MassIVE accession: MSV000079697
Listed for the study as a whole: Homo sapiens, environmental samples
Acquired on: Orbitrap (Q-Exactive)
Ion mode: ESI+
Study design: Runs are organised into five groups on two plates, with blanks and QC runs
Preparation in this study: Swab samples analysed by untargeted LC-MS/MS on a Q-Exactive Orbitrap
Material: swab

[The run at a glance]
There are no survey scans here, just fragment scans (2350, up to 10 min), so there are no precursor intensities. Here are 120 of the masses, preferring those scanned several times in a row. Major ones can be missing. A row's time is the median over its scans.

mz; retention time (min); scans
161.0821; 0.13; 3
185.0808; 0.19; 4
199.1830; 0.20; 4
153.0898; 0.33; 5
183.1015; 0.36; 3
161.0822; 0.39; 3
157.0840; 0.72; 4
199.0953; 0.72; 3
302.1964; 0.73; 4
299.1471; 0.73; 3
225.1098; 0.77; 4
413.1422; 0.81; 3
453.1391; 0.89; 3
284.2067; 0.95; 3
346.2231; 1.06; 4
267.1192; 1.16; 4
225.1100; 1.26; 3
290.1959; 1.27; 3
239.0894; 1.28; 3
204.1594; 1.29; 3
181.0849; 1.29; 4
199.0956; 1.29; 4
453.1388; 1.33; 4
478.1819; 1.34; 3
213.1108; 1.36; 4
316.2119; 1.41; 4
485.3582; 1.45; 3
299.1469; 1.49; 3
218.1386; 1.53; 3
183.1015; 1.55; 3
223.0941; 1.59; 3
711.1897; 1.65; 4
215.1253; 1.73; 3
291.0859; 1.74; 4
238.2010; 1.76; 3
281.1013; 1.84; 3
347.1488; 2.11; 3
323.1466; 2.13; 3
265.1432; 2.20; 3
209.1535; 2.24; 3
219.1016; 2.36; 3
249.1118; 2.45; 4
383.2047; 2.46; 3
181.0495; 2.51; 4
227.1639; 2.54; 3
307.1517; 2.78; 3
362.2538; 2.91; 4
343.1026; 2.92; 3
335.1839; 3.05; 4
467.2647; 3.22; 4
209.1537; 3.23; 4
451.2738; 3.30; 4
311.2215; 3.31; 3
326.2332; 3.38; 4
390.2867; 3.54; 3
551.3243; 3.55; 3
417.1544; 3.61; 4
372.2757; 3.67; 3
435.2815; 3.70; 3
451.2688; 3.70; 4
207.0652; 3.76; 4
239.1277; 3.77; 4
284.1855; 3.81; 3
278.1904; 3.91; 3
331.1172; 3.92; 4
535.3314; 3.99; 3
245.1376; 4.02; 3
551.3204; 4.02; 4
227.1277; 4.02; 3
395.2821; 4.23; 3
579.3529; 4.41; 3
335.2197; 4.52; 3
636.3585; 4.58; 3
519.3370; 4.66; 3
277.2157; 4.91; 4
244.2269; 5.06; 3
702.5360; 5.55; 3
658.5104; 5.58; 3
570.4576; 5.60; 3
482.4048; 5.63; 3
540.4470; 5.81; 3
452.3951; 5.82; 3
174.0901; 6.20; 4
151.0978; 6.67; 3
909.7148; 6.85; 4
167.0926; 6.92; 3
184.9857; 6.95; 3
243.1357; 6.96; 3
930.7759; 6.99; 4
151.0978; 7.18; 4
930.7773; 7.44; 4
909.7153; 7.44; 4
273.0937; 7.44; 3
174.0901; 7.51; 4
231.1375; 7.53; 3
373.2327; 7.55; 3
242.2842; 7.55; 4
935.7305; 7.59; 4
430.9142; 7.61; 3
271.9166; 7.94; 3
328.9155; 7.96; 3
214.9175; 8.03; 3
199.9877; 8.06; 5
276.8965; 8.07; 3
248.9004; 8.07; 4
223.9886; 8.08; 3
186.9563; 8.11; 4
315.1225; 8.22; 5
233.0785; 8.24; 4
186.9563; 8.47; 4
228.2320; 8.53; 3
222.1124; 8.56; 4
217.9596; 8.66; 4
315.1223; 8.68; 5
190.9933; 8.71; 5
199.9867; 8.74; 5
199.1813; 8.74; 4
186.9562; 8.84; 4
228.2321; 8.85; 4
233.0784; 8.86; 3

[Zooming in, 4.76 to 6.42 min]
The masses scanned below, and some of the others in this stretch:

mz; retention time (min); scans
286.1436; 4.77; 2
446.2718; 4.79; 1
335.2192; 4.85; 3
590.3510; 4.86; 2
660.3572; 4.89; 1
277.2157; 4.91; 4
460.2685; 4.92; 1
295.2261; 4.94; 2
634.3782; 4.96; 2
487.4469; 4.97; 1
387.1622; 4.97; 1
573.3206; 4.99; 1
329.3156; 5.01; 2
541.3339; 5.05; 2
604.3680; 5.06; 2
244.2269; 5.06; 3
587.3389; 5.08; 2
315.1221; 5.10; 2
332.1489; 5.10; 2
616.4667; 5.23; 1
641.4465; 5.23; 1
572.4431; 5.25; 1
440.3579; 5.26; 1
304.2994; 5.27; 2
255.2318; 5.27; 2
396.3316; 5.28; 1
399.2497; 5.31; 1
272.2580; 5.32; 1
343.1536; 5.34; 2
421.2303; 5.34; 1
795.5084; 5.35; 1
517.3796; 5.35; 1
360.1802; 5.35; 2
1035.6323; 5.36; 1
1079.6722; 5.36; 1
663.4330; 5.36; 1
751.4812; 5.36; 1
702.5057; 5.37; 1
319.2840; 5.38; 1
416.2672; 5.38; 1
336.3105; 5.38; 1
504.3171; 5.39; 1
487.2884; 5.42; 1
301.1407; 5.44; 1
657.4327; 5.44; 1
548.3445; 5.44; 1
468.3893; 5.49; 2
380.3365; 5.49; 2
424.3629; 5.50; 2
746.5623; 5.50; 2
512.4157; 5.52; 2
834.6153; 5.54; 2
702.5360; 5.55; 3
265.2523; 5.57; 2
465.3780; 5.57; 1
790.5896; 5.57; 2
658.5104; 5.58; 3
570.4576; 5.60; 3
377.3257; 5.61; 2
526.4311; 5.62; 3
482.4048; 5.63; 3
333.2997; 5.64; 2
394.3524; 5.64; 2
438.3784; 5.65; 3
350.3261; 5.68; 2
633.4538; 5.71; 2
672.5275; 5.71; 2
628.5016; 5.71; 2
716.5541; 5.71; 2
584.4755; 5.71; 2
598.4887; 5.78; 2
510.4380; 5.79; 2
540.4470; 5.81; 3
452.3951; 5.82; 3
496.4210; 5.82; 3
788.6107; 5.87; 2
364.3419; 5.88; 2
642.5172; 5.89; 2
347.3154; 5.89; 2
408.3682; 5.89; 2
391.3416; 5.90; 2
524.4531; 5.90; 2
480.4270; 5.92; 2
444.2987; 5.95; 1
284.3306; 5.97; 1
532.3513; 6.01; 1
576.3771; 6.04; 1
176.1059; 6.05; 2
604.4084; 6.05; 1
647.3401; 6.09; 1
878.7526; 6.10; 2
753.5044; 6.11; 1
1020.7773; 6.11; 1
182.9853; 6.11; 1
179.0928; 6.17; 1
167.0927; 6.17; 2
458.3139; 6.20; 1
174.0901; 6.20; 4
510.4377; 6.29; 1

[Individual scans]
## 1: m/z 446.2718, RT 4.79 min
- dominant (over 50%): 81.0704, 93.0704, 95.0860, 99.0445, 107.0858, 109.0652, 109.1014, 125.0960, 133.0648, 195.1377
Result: C26H40NO3S+ fits the precursor's mass; [M+H]+ of C26H39NO3S. Structure not assigned.
Peak formulas, by exact mass:
  195.1377: C12H19O2+
  133.0648: C9H9O+
  109.1014: C8H13+
  109.0652: C7H9O+
  107.0858: C8H11+
  99.0445: C5H7O2+
  95.0860: C7H11+
  93.0704: C7H9+
  81.0704: C6H9+

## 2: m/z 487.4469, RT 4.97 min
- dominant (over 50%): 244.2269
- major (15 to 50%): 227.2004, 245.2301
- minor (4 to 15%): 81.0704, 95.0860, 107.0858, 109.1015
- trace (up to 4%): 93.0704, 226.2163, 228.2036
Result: Ion formula C28H59N2O4+; adduct and structure open.
Peak formulas, by exact mass:
  244.2269: C14H30NO2+
  227.2004: C14H27O2+
  109.1015: C8H13+
  107.0858: C8H11+
  95.0860: C7H11+
  81.0704: C6H9+

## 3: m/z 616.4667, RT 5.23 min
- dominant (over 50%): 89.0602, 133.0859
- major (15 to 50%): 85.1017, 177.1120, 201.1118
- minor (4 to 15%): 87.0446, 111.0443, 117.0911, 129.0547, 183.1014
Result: By mass alone: 133.0859 C6H13O3+, 129.0547 C6H9O3+, 117.0911 C6H13O2+, 111.0443 C6H7O2+, 89.0602 C4H9O2+, 87.0446 C4H7O2+, 85.1017 C6H13+. Formula: undetermined. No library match.

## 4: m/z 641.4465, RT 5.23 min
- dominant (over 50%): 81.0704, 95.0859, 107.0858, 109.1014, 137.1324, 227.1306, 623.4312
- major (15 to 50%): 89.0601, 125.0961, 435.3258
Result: [M+H]+ of C32H64O12; a weak lead is CCCCCCCCCCCC(=O)OCCOCCOCCOCCOCCOCCOCCOCCOCCOCCO or something close to it. This scan alone may not settle the call.
Peak formulas, by exact mass:
  137.1324: C10H17+
  109.1014: C8H13+
  107.0858: C8H11+
  95.0859: C7H11+
  89.0601: C4H9O2+
  81.0704: C6H9+

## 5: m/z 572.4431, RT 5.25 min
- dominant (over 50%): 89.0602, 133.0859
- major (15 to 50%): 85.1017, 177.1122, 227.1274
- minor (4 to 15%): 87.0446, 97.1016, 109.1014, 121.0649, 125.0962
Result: By mass alone: 133.0859 C6H13O3+, 121.0649 C8H9O+, 109.1014 C8H13+, 97.1016 C7H13+, 89.0602 C4H9O2+, 87.0446 C4H7O2+, 85.1017 C6H13+. Formula: undetermined. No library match.

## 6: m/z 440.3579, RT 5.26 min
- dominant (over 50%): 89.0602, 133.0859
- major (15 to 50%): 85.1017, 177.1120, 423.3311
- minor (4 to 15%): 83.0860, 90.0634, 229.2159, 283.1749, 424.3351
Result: [M+NH4]+ of C22H46O7; a weak lead is CCCCCCCCCCOCCOCCOCCOCCOCCOCCO or something close to it. Likely class: Organooxygen compounds.
Peak formulas, by exact mass:
  423.3311: C22H47O7+ (loss of NH3)
  283.1749: C12H27O7+ (loss of C10H23N)
  229.2159: C14H29O2+
  177.1120: C8H17O4+
  133.0859: C6H13O3+
  89.0602: C4H9O2+
  85.1017: C6H13+
  83.0860: C6H11+
Chance of each structure for C22H46O7 [M+NH4]+:
  0.40 CCCCCCCCCCOCCOCCOCCOCCOCCOCCO
  0.06 CC(C)CCCCCCCOCCOCCOCCOCCOCCOCCO
  0.54 not listed

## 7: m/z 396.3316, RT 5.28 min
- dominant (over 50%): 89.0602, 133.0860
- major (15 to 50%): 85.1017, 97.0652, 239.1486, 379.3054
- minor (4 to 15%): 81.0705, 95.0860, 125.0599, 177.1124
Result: [M+NH4]+ of C20H42O6; a weak lead is 2-[2-[2-[2-(2-decoxyethoxy)ethoxy]ethoxy]ethoxy]ethanol, CCCCCCCCCCOCCOCCOCCOCCOCCO or something close to it. Likely class: Organooxygen compounds. This scan alone may not settle the call.
Peak formulas, by exact mass:
  379.3054: C20H43O6+ (loss of NH3)
  239.1486: C10H23O6+ (loss of C10H23N)
  177.1124: C8H17O4+
  133.0860: C6H13O3+
  125.0599: C7H9O2+
  97.0652: C6H9O+
  95.0860: C7H11+
  89.0602: C4H9O2+
  85.1017: C6H13+
  81.0705: C6H9+

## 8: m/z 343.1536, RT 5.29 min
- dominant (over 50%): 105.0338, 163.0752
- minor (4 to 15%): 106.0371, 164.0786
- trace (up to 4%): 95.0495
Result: [M+H]+ of C20H22O5; best candidate, uncertain: Di(propylene glycol) dibenzoate, CC(COCC(C)OC(=O)c1ccccc1)OC(=O)c1ccccc1. Likely class: Benzene and substituted derivatives.
Peak formulas, by exact mass:
  163.0752: C10H11O2+ (loss of C10H12O3)
  105.0338: C7H5O+
Chance of each structure for C20H22O5 [M+H]+:
  0.61 Di(propylene glycol) dibenzoate, CC(COCC(C)OC(=O)c1ccccc1)OC(=O)c1ccccc1
  0.11 2-(2-benzoyloxypropoxy)propyl benzoate, CC(COC(=O)c1ccccc1)OCC(C)OC(=O)c1ccccc1
  0.10 3-(3-benzoyloxypropoxy)propyl benzoate, O=C(OCCCOCCCOC(=O)c1ccccc1)c1ccccc1
  0.09 2-(1-benzoyloxypropan-2-yloxy)propyl benzoate, CC(COC(=O)c1ccccc1)OC(C)COC(=O)c1ccccc1
  0.09 not listed

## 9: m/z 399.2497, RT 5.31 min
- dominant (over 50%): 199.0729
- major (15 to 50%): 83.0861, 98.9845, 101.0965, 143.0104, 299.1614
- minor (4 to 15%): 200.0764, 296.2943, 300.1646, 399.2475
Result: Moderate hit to Tri(butoxyethyl)phosphate, CCCCOCCOP(=O)(OCCOCCCC)OCCOCCCC; C18H39O7P as [M+H]+. The formula is firmer than the structure. (Organic acids and derivatives / Organic phosphoric acids and derivatives).
Peak formulas, by exact mass:
  399.2475: C18H40O7P+ (precursor)
  299.1614: C12H28O6P+ (loss of C6H12O)
  199.0729: C6H16O5P+
  143.0104: C2H8O5P+
  101.0965: C6H13O+
  98.9845: H4O4P+
  83.0861: C6H11+

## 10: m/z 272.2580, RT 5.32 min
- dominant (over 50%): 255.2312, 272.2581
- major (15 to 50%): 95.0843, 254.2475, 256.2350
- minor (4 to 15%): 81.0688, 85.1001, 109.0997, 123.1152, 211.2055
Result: Tentative composition C16H34NO2+. This scan alone may not settle the call.

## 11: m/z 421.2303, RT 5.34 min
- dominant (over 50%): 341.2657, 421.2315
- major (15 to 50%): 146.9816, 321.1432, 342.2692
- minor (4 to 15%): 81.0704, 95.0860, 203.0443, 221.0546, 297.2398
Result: Appears at about the same time as scan 9, and the two masses fit one molecule, C18H39O7P, as [M+H]+ there and [M+Na]+ here. [M+Na]+ of C18H39O7P; a weak lead is Tri(butoxyethyl)phosphate, CCCCOCCOP(=O)(OCCOCCCC)OCCOCCCC or something close to it. This scan alone may not settle the call.
Peak formulas, by exact mass:
  421.2315: C18H39NaO7P+ (precursor)
  341.2657: C18H38NaO4+ (loss of HPO3)
  321.1432: C12H27NaO6P+ (loss of C6H12O)
  297.2398: C16H34NaO3+ (loss of C2H5O4P)
  221.0546: C6H15NaO5P+
  203.0443: C6H13NaO4P+
  146.9816: C2H5NaO4P+
  95.0860: C7H11+
  81.0704: C6H9+
Chance of each structure for C18H39O7P [M+Na]+:
  0.40 Tri(butoxyethyl)phosphate, CCCCOCCOP(=O)(OCCOCCCC)OCCOCCCC
  0.60 not listed

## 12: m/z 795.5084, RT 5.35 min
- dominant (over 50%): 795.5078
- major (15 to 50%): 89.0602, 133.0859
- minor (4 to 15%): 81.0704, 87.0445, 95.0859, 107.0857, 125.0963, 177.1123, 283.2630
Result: [M+Na]+ of C38H76O15; a weak lead is CCCCCCCCCCCC(=O)OCCOCCOCCOCCOCCOCCOCCOCCOCCOCCOCCOCCOCCO or something close to it. This ion alone may not settle the call.
Peak formulas, by exact mass:
  795.5078: C38H76NaO15+ (precursor)
  283.2630: C18H35O2+
  177.1123: C8H17O4+
  133.0859: C6H13O3+
  107.0857: C8H11+
  95.0859: C7H11+
  89.0602: C4H9O2+
  87.0445: C4H7O2+
  81.0704: C6H9+

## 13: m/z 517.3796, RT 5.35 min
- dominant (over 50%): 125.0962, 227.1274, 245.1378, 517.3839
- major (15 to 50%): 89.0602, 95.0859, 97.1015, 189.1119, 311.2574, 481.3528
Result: By mass alone: 97.1015 C7H13+, 95.0859 C7H11+, 89.0602 C4H9O2+. Formula: undetermined. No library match.

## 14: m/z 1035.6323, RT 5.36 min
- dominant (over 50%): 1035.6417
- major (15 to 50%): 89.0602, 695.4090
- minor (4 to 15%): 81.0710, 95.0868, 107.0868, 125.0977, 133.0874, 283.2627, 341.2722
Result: By mass alone: 89.0602 C4H9O2+. Formula: undetermined. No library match.

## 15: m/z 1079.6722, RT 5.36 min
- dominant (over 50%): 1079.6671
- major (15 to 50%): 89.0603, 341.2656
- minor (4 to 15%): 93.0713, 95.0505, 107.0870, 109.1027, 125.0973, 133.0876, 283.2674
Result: By mass alone: 89.0603 C4H9O2+. Formula: undetermined. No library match.

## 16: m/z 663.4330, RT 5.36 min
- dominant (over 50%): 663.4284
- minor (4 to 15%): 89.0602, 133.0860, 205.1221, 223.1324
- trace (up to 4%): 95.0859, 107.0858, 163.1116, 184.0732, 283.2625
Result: By mass alone: 133.0860 C6H13O3+, 107.0858 C8H11+, 95.0859 C7H11+, 89.0602 C4H9O2+. Formula: undetermined. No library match.

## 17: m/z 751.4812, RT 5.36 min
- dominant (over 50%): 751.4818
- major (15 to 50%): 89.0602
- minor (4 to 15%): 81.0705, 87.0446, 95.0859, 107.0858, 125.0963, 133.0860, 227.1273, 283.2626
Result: Likely formula C36H72O14 ([M+Na]+, ion C36H72NaO14+). This ion alone may not settle the call.
Peak formulas, by exact mass:
  751.4818: C36H72NaO14+ (precursor)
  283.2626: C18H35O2+
  227.1273: C12H19O4+
  133.0860: C6H13O3+
  107.0858: C8H11+
  95.0859: C7H11+
  89.0602: C4H9O2+
  87.0446: C4H7O2+
  81.0705: C6H9+

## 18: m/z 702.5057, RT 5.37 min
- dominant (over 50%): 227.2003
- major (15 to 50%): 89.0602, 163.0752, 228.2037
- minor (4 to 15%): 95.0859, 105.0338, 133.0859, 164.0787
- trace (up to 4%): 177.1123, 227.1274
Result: Candidate ion formulas, none certain: C38H73NO8P+, score 0.82. If right, neutral C38H72NO8P, [M+H]+. Under C38H73NO8P+: assigned ions: 227.2003 C14H27O2+, 163.0752 C10H11O2+, 105.0338 C7H5O+, 95.0859 C7H11+. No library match.

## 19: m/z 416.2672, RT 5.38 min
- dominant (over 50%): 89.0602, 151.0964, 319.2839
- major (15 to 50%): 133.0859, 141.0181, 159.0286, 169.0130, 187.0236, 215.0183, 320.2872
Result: [M+NH4]+ of C18H38O7S; a weak lead is 2-[2-(2-dodecoxyethoxy)ethoxy]ethyl hydrogen sulfate, CCCCCCCCCCCCOCCOCCOCCOS(=O)(=O)O or something close to it.
Peak formulas, by exact mass:
  319.2839: C18H39O4+ (loss of H3NO3S)
  159.0286: C6H7O5+
  151.0964: C6H15O4+
  141.0181: C6H5O4+
  133.0859: C6H13O3+
  89.0602: C4H9O2+

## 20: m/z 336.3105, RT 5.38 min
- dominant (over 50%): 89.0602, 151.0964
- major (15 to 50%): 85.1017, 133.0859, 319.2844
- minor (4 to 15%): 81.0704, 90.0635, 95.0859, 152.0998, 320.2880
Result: [M+NH4]+ of C18H38O4; probably Triethylene Glycol Monododecyl Ether, CCCCCCCCCCCCOCCOCCOCCO or a near isomer. Likely class: Organooxygen compounds.
Peak formulas, by exact mass:
  319.2844: C18H39O4+ (loss of NH3)
  151.0964: C6H15O4+ (loss of C12H27N)
  95.0859: C7H11+
  85.1017: C6H13+
  81.0704: C6H9+

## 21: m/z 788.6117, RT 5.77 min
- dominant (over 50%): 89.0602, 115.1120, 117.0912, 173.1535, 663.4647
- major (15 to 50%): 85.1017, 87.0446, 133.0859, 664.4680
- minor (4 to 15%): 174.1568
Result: Likely formula C40H82O13 ([M+NH4]+, ion C40H86NO13+). This scan alone may not settle the call.
Peak formulas, by exact mass:
  173.1535: C10H21O2+
  133.0859: C6H13O3+
  117.0912: C6H13O2+
  115.1120: C7H15O+
  89.0602: C4H9O2+
  87.0446: C4H7O2+
  85.1017: C6H13+
Chance of each structure for C40H82O13 [M+NH4]+:
  0.28 CCCCCCCCCCCCCCCCOCCOCCOCCOCCOCCOCCOCCOCCOCCOCCOCCOCCO
  0.04 CCCCCCCCC(CCCCCC)COCCOCCOCCOCCOCCOCCOCCOCCOCCOCCOCCOCCO
  0.03 CCCCCCCCCCCCC(CC)COCCOCCOCCOCCOCCOCCOCCOCCOCCOCCOCCOCCO
  0.65 not listed

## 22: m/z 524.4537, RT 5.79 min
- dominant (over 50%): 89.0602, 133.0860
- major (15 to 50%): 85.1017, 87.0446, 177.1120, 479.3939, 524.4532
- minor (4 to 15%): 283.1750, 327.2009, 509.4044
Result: Likely formula C28H58O7 ([M+NH4]+, ion C28H62NO7+).
Peak formulas, by exact mass:
  524.4532: C28H62NO7+ (precursor)
  479.3939: C26H55O7+ (loss of C2H7N)
  283.1750: C12H27O7+
  87.0446: C4H7O2+
  85.1017: C6H13+
Chance of each structure for C28H58O7 [M+NH4]+:
  0.50 CCCCCCCCCCCCCCCCOCCOCCOCCOCCOCCOCCO
  0.50 not listed

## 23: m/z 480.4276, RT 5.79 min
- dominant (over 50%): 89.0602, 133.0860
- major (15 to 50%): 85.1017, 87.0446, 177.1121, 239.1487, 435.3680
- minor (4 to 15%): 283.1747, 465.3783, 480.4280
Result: [M+NH4]+ of C26H54O6; a weak lead is 2-[2-[2-[2-(2-hexadecoxyethoxy)ethoxy]ethoxy]ethoxy]ethanol, CCCCCCCCCCCCCCCCOCCOCCOCCOCCOCCO or something close to it.
Peak formulas, by exact mass:
  480.4280: C26H58NO6+ (precursor)
  435.3680: C24H51O6+ (loss of C2H7N)
  239.1487: C10H23O6+
  87.0446: C4H7O2+
  85.1017: C6H13+

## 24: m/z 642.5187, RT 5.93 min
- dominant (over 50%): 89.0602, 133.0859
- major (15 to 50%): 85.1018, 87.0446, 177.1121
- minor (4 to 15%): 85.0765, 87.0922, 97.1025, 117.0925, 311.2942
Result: By mass alone: 133.0859 C6H13O3+, 89.0602 C4H9O2+, 87.0922 C4H11N2+, 87.0446 C4H7O2+, 85.1018 C6H13+, 85.0765 C4H9N2+. Formula: undetermined. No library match.

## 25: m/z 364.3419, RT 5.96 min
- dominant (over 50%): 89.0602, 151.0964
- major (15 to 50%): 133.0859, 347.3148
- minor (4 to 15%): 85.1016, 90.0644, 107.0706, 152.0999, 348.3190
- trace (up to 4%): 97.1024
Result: [M+NH4]+ of C20H42O4; a weak lead is 2-[2-(2-tetradecoxyethoxy)ethoxy]ethanol, CCCCCCCCCCCCCCOCCOCCOCCO or something close to it. Likely class: Organooxygen compounds.
Peak formulas, by exact mass:
  151.0964: C6H15O4+
  107.0706: C4H11O3+
  85.1016: C6H13+

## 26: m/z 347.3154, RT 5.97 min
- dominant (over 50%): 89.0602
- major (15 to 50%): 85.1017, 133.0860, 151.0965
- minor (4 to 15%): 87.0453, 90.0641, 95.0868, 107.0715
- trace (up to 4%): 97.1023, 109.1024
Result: Elutes with scan 25, and the two masses fit one molecule, C20H42O4, as [M+NH4]+ there and [M+H]+ here. [M+H]+ of C20H42O4; probably 2-[2-(2-tetradecoxyethoxy)ethoxy]ethanol, CCCCCCCCCCCCCCOCCOCCOCCO or a near isomer. Likely class: Organooxygen compounds.
Peak formulas, by exact mass:
  151.0965: C6H15O4+ (loss of C14H28)
  85.1017: C6H13+

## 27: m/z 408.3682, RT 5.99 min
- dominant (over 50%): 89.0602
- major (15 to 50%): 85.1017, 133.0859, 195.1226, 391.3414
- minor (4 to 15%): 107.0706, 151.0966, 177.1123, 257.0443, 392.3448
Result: [M+NH4]+ of C22H46O5; a weak lead is 2-[2-[2-(2-tetradecoxyethoxy)ethoxy]ethoxy]ethanol, CCCCCCCCCCCCCCOCCOCCOCCOCCO or something close to it. Likely class: Organooxygen compounds.
Peak formulas, by exact mass:
  391.3414: C22H47O5+ (loss of NH3)
  195.1226: C8H19O5+
  151.0966: C6H15O4+
  107.0706: C4H11O3+
  85.1017: C6H13+

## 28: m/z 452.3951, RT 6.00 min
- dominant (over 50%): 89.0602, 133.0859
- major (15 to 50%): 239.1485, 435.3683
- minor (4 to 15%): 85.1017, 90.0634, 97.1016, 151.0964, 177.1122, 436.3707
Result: [M+NH4]+ of C24H50O6; a weak lead is CCCCCCCCCCCCCCOCCOCCOCCOCCOCCO or something close to it. Likely class: Organooxygen compounds.
Peak formulas, by exact mass:
  435.3683: C24H51O6+ (loss of NH3)
  239.1485: C10H23O6+
  151.0964: C6H15O4+
  97.1016: C7H13+
  85.1017: C6H13+

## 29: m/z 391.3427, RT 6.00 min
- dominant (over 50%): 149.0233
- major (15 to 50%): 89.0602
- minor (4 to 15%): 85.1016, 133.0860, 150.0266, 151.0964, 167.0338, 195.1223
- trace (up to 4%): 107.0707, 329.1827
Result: Comes out with scan 27, and together they fit one molecule, C22H46O5, as [M+NH4]+ there and [M+H]+ here. That would make the ion C22H47O5+.

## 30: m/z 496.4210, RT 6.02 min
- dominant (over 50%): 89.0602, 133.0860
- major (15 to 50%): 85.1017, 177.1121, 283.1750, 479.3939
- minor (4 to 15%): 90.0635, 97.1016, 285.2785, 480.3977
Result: [M+NH4]+ of C26H54O7; a weak lead is 3,6,9,12,15,18-Hexaoxadotriacontan-1-ol, CCCCCCCCCCCCCCOCCOCCOCCOCCOCCOCCO or something close to it. Likely class: Organooxygen compounds.
Peak formulas, by exact mass:
  479.3939: C26H55O7+ (loss of NH3)
  283.1750: C12H27O7+
  97.1016: C7H13+
  85.1017: C6H13+

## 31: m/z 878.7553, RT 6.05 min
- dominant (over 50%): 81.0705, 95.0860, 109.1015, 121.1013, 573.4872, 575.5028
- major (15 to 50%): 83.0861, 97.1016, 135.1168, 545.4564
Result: Tentative composition C57H100NO5+. This ion alone may not settle the call.
Peak formulas, by exact mass:
  575.5028: C37H67O4+
  573.4872: C37H65O4+
  545.4564: C35H61O4+
  135.1168: C10H15+
  109.1015: C8H13+
  97.1016: C7H13+
  95.0860: C7H11+
  83.0861: C6H11+
  81.0705: C6H9+

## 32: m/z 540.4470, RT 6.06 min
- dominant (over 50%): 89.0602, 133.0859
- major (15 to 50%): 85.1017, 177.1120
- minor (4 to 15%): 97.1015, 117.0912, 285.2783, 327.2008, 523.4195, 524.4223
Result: [M+NH4]+ of C28H58O8; a weak lead is CCCCCCCCCCCCCCOCCOCCOCCOCCOCCOCCOCCO or something close to it. Likely class: Organooxygen compounds.
Peak formulas, by exact mass:
  523.4195: C28H59O8+ (loss of NH3)
  327.2008: C14H31O8+
  285.2783: C18H37O2+
  117.0912: C6H13O2+
  97.1015: C7H13+
  85.1017: C6H13+

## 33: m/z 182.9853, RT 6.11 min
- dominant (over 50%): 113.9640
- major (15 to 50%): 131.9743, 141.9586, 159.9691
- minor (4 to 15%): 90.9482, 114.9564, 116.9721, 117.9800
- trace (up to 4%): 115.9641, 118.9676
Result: Reads as inorganic or metal-containing ion.

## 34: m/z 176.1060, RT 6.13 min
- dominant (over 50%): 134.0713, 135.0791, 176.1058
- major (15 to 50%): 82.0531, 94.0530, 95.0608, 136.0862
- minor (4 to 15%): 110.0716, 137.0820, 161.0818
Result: By mass alone: 134.0713 C7H8N3+, 110.0716 C5H8N3+. Formula: undetermined. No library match.

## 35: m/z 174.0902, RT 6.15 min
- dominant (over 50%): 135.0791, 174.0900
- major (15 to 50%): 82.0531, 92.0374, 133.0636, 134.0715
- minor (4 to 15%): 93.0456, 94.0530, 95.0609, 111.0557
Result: By mass alone: 134.0715 C7H8N3+. Formula: undetermined. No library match.

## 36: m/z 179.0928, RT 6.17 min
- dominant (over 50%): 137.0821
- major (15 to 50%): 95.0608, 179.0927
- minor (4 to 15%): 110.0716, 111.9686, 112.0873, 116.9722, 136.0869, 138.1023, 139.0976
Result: Likely formula C8H10N4O ([M+H]+, ion C8H11N4O+).
Peak formulas, by exact mass:
  179.0927: C8H11N4O+ (precursor)
  137.0821: C6H9N4+ (loss of C2H2O)
  136.0869: C7H10N3+ (loss of HNCO)
  112.0873: C5H10N3+ (loss of C3HNO)
  110.0716: C5H8N3+ (loss of C3H3NO)
  95.0608: C5H7N2+ (loss of C3H4N2O)

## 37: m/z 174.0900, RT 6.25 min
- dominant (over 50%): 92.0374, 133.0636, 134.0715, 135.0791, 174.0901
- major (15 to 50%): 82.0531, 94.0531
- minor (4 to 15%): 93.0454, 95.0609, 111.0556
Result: By mass alone: 134.0715 C7H8N3+, 95.0609 C5H7N2+. Formula: undetermined. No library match.

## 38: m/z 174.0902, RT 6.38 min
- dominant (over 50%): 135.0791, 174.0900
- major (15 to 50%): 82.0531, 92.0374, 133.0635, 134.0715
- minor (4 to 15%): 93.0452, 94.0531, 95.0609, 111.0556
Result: By mass alone: 134.0715 C7H8N3+. Formula: undetermined. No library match.

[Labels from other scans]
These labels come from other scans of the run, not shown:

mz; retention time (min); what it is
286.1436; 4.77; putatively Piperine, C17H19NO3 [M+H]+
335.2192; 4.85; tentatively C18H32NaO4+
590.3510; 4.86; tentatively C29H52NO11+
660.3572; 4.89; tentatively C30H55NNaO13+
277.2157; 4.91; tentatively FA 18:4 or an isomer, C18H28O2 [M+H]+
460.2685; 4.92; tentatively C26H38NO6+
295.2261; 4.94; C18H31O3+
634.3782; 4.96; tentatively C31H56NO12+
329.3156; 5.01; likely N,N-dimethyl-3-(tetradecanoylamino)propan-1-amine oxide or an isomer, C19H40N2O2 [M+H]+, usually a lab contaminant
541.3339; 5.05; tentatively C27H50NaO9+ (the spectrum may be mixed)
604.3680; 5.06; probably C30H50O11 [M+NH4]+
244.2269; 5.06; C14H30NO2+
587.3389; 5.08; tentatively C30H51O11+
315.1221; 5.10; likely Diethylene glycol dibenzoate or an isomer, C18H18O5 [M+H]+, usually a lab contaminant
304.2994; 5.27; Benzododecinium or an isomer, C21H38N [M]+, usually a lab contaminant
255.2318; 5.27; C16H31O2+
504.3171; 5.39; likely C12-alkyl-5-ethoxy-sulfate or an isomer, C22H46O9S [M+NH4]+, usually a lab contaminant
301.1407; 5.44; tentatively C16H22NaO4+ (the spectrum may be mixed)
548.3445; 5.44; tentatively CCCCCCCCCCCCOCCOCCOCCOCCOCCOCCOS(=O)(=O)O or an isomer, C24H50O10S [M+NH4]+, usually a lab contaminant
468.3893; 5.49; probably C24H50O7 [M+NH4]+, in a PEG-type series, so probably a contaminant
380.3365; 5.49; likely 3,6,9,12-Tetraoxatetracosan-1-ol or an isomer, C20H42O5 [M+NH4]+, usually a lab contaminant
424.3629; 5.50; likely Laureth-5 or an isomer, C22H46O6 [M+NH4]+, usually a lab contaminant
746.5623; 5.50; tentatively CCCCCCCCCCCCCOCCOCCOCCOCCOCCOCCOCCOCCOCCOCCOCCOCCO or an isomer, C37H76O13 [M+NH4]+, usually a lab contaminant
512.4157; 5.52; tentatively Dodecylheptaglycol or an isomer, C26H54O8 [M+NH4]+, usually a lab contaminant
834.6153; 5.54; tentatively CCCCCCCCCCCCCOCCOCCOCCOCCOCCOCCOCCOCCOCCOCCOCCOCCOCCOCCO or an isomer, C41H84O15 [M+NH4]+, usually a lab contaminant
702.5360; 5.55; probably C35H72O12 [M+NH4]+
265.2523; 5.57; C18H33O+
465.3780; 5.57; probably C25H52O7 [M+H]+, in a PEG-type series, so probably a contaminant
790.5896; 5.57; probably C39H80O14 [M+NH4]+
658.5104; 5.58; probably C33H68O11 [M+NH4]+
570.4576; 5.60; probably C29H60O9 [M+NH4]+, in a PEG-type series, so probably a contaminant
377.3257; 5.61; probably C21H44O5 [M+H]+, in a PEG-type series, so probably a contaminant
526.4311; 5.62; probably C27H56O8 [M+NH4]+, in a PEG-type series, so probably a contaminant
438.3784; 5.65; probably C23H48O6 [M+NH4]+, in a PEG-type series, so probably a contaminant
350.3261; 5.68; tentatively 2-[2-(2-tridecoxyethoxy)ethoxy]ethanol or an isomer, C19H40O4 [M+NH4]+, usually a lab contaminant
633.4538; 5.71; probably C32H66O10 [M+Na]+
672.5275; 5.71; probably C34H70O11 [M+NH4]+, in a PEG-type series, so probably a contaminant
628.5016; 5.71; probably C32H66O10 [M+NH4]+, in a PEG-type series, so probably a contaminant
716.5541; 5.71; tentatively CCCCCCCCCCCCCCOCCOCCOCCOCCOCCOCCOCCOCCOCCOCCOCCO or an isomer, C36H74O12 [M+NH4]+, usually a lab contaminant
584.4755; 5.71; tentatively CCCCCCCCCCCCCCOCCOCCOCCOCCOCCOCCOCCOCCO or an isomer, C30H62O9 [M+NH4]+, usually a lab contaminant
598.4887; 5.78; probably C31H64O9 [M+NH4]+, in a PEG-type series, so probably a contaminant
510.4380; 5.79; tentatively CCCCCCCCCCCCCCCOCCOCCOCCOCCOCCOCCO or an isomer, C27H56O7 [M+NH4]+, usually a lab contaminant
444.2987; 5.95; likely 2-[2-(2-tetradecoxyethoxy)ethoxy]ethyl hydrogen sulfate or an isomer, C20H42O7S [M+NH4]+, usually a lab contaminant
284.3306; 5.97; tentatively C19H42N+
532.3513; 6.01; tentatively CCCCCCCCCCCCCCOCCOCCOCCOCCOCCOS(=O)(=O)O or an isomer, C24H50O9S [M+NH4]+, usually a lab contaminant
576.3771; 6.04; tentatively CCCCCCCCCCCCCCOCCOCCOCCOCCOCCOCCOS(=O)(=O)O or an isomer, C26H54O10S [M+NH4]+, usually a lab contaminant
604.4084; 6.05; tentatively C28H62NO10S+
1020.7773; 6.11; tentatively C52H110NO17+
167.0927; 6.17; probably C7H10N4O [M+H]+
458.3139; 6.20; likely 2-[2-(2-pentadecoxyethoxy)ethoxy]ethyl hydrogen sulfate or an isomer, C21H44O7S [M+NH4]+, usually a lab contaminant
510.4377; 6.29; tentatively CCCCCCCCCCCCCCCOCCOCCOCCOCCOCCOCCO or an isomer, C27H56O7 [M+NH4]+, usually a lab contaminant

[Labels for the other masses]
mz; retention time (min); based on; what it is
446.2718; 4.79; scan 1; probably C26H39NO3S [M+H]+
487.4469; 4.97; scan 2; C28H59N2O4+
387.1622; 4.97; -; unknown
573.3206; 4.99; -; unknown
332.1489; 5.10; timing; probably [M+NH4]+ of the molecule that gives 315.1221 (likely Diethylene glycol dibenzoate or an isomer), usually a lab contaminant
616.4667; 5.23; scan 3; unknown
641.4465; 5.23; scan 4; tentatively CCCCCCCCCCCC(=O)OCCOCCOCCOCCOCCOCCOCCOCCOCCOCCO or an isomer, C32H64O12 [M+H]+, usually a lab contaminant
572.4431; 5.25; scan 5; unknown
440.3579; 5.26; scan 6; tentatively CCCCCCCCCCOCCOCCOCCOCCOCCOCCO or an isomer, C22H46O7 [M+NH4]+, usually a lab contaminant
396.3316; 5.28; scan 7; tentatively 2-[2-[2-[2-(2-decoxyethoxy)ethoxy]ethoxy]ethoxy]ethanol or an isomer, C20H42O6 [M+NH4]+, usually a lab contaminant
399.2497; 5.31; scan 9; tentatively Tri(butoxyethyl)phosphate or an isomer, C18H39O7P [M+H]+, usually a lab contaminant
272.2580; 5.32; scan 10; tentatively C16H34NO2+
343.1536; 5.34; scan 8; tentatively Di(propylene glycol) dibenzoate, C20H22O5 [M+H]+, usually a lab contaminant
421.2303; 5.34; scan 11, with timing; probably [M+Na]+ of the molecule that gives 399.2497 (tentatively Tri(butoxyethyl)phosphate or an isomer), usually a lab contaminant
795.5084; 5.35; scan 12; tentatively CCCCCCCCCCCC(=O)OCCOCCOCCOCCOCCOCCOCCOCCOCCOCCOCCOCCOCCO or an isomer, C38H76O15 [M+Na]+, usually a lab contaminant
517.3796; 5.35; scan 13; unknown
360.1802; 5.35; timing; probably [M+NH4]+ of the molecule that gives 343.1536 (tentatively Di(propylene glycol) dibenzoate), usually a lab contaminant
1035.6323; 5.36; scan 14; unknown
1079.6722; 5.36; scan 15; unknown
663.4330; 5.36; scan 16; unknown
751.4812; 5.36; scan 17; probably C36H72O14 [M+Na]+
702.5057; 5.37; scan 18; unknown
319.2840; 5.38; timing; probably [M+H]+ of the molecule that gives 336.3105 (likely Triethylene Glycol Monododecyl Ether or an isomer), usually a lab contaminant
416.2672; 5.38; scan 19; tentatively 2-[2-(2-dodecoxyethoxy)ethoxy]ethyl hydrogen sulfate or an isomer, C18H38O7S [M+NH4]+, usually a lab contaminant
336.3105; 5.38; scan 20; likely Triethylene Glycol Monododecyl Ether or an isomer, C18H38O4 [M+NH4]+, usually a lab contaminant
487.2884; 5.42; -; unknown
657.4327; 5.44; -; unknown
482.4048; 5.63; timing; probably [M+NH4]+ of the molecule that gives 465.3780 (C25H52O7), in a PEG-type series, so probably a contaminant
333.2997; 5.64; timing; probably [M+H]+ of the molecule that gives 350.3261 (tentatively 2-[2-(2-tridecoxyethoxy)ethoxy]ethanol or an isomer), usually a lab contaminant
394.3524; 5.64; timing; probably [M+NH4]+ of the molecule that gives 377.3257 (C21H44O5), in a PEG-type series, so probably a contaminant
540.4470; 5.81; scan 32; tentatively CCCCCCCCCCCCCCOCCOCCOCCOCCOCCOCCOCCO or an isomer, C28H58O8 [M+NH4]+, usually a lab contaminant
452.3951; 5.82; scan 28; tentatively CCCCCCCCCCCCCCOCCOCCOCCOCCOCCO or an isomer, C24H50O6 [M+NH4]+, usually a lab contaminant
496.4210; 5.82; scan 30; tentatively 3,6,9,12,15,18-Hexaoxadotriacontan-1-ol or an isomer, C26H54O7 [M+NH4]+, usually a lab contaminant
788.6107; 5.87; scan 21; probably C40H82O13 [M+NH4]+, in a PEG-type series, so probably a contaminant
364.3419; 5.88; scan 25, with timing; probably [M+NH4]+ of the molecule that gives 347.3154 (likely 2-[2-(2-tetradecoxyethoxy)ethoxy]ethanol or an isomer), usually a lab contaminant
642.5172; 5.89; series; likely an ethoxylated polymer, in a series with steps of C2H4O
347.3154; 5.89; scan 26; likely 2-[2-(2-tetradecoxyethoxy)ethoxy]ethanol or an isomer, C20H42O4 [M+H]+, usually a lab contaminant
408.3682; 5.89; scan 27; tentatively 2-[2-[2-(2-tetradecoxyethoxy)ethoxy]ethoxy]ethanol or an isomer, C22H46O5 [M+NH4]+, usually a lab contaminant
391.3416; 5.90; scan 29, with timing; probably [M+H]+ of the molecule that gives 408.3682 (C22H46O5), usually a lab contaminant
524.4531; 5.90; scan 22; probably C28H58O7 [M+NH4]+
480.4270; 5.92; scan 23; tentatively 2-[2-[2-[2-(2-hexadecoxyethoxy)ethoxy]ethoxy]ethoxy]ethanol or an isomer, C26H54O6 [M+NH4]+, usually a lab contaminant
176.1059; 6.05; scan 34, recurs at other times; unknown (perhaps background, or a peak's tail)
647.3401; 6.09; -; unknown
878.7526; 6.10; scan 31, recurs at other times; tentatively C57H100NO5+ (perhaps background, or a peak's tail)
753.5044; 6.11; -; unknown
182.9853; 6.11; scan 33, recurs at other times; probably an inorganic or metal-containing ion (perhaps background, or a peak's tail)
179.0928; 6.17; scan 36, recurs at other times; probably C8H10N4O [M+H]+ (perhaps background, or a peak's tail)
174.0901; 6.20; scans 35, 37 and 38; unknown

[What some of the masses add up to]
- At 5.10 min, 2 masses probably come from one molecule, likely Diethylene glycol dibenzoate or an isomer (C18H18O5), usually a lab contaminant: 315.1221 [M+H]+ and 332.1489 [M+NH4]+.
- At 5.31 min, 2 masses probably come from one molecule, tentatively Tri(butoxyethyl)phosphate or an isomer (C18H39O7P), usually a lab contaminant: 399.2497 [M+H]+ and 421.2303 [M+Na]+.
- At 5.34 min, 2 masses probably come from one molecule, tentatively Di(propylene glycol) dibenzoate (C20H22O5), usually a lab contaminant: 343.1536 [M+H]+ and 360.1802 [M+NH4]+.
- At 5.38 min, 2 masses probably come from one molecule, likely Triethylene Glycol Monododecyl Ether or an isomer (C18H38O4), usually a lab contaminant: 336.3105 [M+NH4]+ and 319.2840 [M+H]+.
- At 5.57 min, 2 masses probably come from one molecule, C25H52O7, in a PEG-type series, so probably a contaminant: 465.3780 [M+H]+ and 482.4048 [M+NH4]+.
- At 5.61 min, 2 masses probably come from one molecule, C21H44O5, in a PEG-type series, so probably a contaminant: 377.3257 [M+H]+ and 394.3524 [M+NH4]+.
- At 5.68 min, 2 masses probably come from one molecule, tentatively 2-[2-(2-tridecoxyethoxy)ethoxy]ethanol or an isomer (C19H40O4), usually a lab contaminant: 350.3261 [M+NH4]+ and 333.2997 [M+H]+.
- At 5.89 min, 2 masses probably come from one molecule, likely 2-[2-(2-tetradecoxyethoxy)ethoxy]ethanol or an isomer (C20H42O4), usually a lab contaminant: 347.3154 [M+H]+ and 364.3419 [M+NH4]+.
- At 5.89 min, 2 masses probably come from one molecule, tentatively 2-[2-[2-(2-tetradecoxyethoxy)ethoxy]ethoxy]ethanol or an isomer (C22H46O5), usually a lab contaminant: 408.3682 [M+NH4]+ and 391.3416 [M+H]+.